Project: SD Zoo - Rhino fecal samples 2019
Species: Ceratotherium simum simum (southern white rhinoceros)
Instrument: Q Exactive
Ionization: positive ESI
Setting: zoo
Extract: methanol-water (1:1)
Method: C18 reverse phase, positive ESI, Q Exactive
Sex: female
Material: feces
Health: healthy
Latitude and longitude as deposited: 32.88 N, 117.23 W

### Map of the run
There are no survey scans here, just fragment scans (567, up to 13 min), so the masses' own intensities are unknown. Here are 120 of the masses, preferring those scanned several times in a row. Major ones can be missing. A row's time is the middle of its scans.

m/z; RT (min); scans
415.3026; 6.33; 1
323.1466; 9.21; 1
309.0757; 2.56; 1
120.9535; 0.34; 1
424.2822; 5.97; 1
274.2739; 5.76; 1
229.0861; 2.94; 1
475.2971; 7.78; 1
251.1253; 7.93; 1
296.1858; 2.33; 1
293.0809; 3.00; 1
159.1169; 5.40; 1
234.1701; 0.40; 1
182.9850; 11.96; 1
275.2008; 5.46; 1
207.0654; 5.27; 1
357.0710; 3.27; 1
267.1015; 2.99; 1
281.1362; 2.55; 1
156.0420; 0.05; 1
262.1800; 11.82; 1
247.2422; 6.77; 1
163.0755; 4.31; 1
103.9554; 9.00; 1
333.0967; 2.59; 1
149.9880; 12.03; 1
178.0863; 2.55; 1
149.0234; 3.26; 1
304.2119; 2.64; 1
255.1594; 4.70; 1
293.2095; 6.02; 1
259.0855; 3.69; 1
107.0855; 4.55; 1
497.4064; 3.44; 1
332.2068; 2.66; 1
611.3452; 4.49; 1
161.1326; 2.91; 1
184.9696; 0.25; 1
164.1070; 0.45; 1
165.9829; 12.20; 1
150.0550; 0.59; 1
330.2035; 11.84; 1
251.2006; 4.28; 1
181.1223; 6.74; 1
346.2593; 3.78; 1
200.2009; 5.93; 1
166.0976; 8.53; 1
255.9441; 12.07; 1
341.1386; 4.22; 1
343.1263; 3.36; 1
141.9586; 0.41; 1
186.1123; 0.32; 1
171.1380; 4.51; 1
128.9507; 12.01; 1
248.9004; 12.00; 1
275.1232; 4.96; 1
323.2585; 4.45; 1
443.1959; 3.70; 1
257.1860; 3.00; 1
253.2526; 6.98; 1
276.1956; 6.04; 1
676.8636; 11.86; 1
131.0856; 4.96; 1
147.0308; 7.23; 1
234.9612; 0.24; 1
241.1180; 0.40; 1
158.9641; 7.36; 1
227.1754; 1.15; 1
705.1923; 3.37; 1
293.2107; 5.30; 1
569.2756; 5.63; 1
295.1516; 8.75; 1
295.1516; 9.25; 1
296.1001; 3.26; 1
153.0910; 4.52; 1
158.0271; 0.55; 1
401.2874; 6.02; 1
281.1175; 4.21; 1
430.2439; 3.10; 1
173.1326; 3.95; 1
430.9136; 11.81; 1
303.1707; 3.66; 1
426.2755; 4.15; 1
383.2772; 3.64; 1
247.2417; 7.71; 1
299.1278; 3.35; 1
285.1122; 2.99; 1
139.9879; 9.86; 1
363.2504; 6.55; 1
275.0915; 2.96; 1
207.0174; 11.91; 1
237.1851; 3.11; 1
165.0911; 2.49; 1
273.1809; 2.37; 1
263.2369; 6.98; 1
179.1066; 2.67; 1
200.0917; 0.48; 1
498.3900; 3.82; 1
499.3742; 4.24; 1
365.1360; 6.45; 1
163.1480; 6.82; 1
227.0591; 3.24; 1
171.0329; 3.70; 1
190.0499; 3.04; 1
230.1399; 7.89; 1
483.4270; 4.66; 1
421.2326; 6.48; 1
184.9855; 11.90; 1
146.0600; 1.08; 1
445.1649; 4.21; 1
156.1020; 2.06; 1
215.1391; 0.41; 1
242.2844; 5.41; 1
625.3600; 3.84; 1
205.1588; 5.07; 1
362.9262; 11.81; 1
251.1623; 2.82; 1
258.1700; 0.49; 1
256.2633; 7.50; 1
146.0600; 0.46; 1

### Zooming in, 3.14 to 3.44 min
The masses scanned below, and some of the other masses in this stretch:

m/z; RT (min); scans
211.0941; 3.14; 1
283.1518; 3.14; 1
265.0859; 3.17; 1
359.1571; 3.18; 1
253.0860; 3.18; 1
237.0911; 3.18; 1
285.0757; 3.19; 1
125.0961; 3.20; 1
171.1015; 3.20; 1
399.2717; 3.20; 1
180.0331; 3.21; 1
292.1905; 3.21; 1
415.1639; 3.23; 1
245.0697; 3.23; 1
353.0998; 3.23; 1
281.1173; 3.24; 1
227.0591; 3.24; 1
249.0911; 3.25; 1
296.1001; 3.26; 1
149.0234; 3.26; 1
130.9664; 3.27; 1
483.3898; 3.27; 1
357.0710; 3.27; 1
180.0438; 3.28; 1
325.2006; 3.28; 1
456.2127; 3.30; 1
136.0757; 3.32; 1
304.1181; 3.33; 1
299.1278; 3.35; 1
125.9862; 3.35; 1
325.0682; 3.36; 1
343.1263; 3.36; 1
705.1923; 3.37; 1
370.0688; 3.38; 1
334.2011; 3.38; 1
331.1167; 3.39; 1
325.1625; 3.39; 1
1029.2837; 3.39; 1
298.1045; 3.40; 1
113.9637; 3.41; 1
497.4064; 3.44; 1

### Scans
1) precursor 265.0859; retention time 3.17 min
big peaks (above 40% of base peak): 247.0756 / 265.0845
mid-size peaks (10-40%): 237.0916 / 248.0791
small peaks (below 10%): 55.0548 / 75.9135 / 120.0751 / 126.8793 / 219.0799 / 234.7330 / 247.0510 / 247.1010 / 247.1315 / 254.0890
Ion C17H13O3+, likely [M+H]+ of C17H12O3; structure open. This scan alone may not settle the call.
Peak assignments: 265.0845 precursor; 247.0756 C17H11O2+ (loss of H2O); 237.0916 C16H13O2+ (loss of CO); 219.0799 C16H11O+ (loss of CH2O2)

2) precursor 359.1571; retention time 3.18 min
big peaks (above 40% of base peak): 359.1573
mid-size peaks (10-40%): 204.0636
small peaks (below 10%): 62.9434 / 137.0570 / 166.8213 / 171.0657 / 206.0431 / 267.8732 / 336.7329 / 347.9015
Ion formula probably C17H24N2NaO5+. This scan alone may not settle the call.
Peak assignments: 359.1573 precursor; 206.0431 C8H9NNaO4+; 204.0636 C9H11NNaO3+; 171.0657 C8H11O4+; 137.0570 C6H10NaO2+

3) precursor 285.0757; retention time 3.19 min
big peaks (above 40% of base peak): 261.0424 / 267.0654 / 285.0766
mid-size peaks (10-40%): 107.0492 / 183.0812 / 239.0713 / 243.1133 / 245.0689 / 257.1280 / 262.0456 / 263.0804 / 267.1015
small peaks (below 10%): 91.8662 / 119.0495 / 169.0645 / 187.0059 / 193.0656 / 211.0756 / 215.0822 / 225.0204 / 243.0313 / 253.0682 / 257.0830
Ion formula C16H13O5+; adduct and structure open. This scan alone may not settle the call.

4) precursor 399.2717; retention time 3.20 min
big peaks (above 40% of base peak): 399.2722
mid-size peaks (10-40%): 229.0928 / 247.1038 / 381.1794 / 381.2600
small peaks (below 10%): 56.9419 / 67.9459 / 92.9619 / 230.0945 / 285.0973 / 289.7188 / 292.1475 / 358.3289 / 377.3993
Ion formula probably C20H40NaO6+.

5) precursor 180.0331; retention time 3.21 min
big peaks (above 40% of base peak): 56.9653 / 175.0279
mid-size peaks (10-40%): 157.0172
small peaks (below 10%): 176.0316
Reads as calcium adduct ion (CaC7H10NO2+).

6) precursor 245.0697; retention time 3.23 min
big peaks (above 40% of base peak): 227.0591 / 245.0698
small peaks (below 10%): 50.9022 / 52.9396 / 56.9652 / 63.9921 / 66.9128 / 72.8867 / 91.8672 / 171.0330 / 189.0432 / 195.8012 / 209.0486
Likely metal adduct ion.

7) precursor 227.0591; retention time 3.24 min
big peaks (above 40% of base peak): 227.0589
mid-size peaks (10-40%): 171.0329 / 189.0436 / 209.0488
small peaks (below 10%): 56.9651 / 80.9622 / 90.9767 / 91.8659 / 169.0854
Likely metal adduct ion. This scan alone may not settle the call.

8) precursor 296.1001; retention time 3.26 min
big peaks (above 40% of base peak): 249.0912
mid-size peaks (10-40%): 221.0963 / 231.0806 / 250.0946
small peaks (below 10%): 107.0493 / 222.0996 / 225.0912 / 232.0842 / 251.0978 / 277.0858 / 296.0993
Ion formula probably C18H15O4+. The selected precursor is its M+1 isotope peak.

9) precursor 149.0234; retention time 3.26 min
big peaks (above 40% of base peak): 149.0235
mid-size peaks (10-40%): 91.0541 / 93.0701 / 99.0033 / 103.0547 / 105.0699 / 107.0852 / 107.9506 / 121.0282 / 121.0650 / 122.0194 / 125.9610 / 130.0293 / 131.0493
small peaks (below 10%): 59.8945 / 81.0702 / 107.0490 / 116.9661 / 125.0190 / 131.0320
Ion formula probably C8H5O3+. This scan alone may not settle the call.

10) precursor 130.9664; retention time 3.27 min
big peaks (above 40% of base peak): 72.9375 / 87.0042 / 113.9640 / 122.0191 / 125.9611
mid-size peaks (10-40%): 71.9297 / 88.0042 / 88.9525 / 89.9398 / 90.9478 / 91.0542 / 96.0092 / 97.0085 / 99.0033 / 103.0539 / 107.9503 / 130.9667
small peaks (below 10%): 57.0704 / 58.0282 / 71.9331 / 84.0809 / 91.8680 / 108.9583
Reads as iron adduct ion (FeC2H5NO2+).

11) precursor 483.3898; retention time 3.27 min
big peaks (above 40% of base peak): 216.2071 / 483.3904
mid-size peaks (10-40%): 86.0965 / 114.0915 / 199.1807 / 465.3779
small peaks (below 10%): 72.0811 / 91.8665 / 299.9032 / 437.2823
Ion C26H51N4O4+, likely [M+H]+ of C26H50N4O4; structure open.
Peak assignments: 483.3904 precursor; 216.2071 C11H26N3O+; 199.1807 C11H23N2O+; 114.0915 C6H12NO+; 86.0965 C5H12N+; 72.0811 C4H10N+

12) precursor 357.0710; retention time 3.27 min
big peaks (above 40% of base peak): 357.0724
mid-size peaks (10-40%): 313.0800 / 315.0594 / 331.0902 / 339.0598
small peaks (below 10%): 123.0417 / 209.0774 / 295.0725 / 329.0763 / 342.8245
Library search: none. Formula: undetermined. Mass differences fit H2O to 339.0598, CO to 329.0763.

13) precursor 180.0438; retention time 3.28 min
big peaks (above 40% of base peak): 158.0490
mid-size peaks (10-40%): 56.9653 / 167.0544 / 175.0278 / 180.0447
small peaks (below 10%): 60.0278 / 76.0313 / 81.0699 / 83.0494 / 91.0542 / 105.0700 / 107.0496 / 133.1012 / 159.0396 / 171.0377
Ion formula probably C12H6NO+. Possibly formed in the source. Some main peaks are unassigned, so the spectrum may be mixed.

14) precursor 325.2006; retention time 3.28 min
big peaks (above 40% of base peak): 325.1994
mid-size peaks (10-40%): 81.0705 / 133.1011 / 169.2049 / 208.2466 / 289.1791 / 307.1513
Ion formula C18H29O5+; adduct and structure open. This scan alone may not settle the call.

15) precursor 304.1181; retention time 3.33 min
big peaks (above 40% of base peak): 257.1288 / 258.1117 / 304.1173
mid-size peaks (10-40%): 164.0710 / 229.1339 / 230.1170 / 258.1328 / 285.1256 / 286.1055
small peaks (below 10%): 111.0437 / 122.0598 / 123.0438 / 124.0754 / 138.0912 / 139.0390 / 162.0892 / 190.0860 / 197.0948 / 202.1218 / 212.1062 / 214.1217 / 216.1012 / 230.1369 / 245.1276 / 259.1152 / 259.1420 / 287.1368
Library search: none. Formula: undetermined. Mass differences fit CH2O2 to 258.1117, C2H2O3 to 230.1170. Fragments with one fitting formula: 138.0912 C8H12NO+, 122.0598 C7H8NO+.

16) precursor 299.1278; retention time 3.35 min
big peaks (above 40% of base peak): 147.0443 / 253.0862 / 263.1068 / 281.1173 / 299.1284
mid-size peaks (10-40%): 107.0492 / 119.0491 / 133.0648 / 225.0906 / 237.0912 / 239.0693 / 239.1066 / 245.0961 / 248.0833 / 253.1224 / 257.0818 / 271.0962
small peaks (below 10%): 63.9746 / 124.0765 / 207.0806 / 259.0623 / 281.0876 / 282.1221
Likely Enterolactone, O=C1OCC(Cc2cccc(O)c2)C1Cc1cccc(O)c1 (C18H18O4, [M+H]+).
Chance of each structure for C18H18O4 [M+H]+: Enterolactone, O=C1OCC(Cc2cccc(O)c2)C1Cc1cccc(O)c1, p=0.73; not listed, p=0.27
Peak assignments: 299.1284 precursor; 281.1173 C18H17O3+ (loss of H2O); 271.0962 C16H15O4+ (loss of C2H4); 263.1068 C18H15O2+ (loss of 2 H2O); 257.0818 C15H13O4+ (loss of C3H6); 253.1224 C17H17O2+ (loss of CH2O2); 253.0862 C16H13O3+ (loss of C2H6O); 248.0833 C17H12O2+•; 245.0961 C18H13O+ (loss of 3 H2O); 239.1066 C16H15O2+ (loss of C2H4O2); 237.0912 C16H13O2+ (loss of C2H6O2); 225.0906 C15H13O2+ (loss of C3H6O2); 207.0806 C15H11O+ (loss of C3H8O3); 147.0443 C9H7O2+; 133.0648 C9H9O+; 119.0491 C8H7O+; 107.0492 C7H7O+ (*Cc1cccc(O)c1)

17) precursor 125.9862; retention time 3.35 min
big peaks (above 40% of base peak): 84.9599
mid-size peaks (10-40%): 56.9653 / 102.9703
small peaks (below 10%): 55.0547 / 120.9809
Reads as calcium adduct ion (CaC3H4NO2+).

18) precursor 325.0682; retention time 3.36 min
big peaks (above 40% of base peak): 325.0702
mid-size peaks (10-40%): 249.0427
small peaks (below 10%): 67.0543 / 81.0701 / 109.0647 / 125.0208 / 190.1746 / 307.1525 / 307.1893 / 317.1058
Ion formula probably C16H14NaO6+. This scan alone may not settle the call.

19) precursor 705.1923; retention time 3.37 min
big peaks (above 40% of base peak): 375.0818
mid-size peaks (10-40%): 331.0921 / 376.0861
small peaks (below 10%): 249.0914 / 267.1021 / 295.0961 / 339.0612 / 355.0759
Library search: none. Candidate ion formulas, none certain: C35H33N2O14+, score 0.13.

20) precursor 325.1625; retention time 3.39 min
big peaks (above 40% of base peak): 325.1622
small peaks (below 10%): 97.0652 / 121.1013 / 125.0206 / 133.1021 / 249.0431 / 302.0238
Ion formula probably C15H26NaO6+. This scan alone may not settle the call.
Peak assignments: 325.1622 precursor; 133.1021 C10H13+; 125.0206 C4H6NaO3+; 121.1013 C9H13+; 97.0652 C6H9O+

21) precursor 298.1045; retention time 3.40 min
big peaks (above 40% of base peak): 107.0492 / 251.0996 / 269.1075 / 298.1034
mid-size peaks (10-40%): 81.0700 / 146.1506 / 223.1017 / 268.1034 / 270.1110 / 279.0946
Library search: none. Formula: undetermined. Fragments with one fitting formula: 107.0492 C7H7O+, 81.0700 C6H9+.

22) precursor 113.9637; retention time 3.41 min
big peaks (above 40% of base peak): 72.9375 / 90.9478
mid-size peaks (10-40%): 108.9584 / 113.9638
Reads as iron adduct ion (FeC2H4NO+).

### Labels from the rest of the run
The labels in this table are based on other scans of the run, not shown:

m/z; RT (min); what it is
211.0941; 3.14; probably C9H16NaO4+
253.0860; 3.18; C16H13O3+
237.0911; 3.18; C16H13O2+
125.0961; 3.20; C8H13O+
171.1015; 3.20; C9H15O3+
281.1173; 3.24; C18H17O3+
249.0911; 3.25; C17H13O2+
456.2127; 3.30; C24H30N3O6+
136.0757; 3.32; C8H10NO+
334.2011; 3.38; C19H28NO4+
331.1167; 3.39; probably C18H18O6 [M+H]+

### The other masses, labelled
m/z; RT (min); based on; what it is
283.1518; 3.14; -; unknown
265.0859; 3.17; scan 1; probably C17H12O3 [M+H]+
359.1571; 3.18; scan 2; tentatively C17H24N2NaO5+
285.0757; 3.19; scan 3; probably C16H13O5+
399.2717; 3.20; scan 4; tentatively C20H40NaO6+
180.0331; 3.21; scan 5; probably a calcium adduct ion
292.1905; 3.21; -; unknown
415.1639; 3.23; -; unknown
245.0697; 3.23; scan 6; probably a metal adduct ion
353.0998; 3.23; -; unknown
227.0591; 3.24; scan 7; probably a metal adduct ion
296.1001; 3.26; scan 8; perhaps an isotope peak of C18H15O4+
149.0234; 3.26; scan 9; tentatively C8H5O3+
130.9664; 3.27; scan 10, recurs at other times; probably an iron adduct ion (perhaps background, or a peak's tail)
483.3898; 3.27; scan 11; probably C26H50N4O4 [M+H]+
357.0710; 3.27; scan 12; unknown
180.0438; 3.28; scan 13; tentatively C12H6NO+ (the spectrum may be mixed)
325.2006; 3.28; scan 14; probably C18H29O5+
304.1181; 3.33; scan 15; unknown
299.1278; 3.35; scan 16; likely Enterolactone, C18H18O4 [M+H]+
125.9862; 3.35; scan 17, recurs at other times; probably a calcium adduct ion (perhaps background, or a peak's tail)
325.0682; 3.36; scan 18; tentatively C16H14NaO6+
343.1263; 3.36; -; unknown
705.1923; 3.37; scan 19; unknown
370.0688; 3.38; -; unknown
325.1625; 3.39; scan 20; tentatively C15H26NaO6+
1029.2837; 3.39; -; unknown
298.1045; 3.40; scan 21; unknown
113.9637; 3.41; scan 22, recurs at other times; probably an iron adduct ion (perhaps background, or a peak's tail)
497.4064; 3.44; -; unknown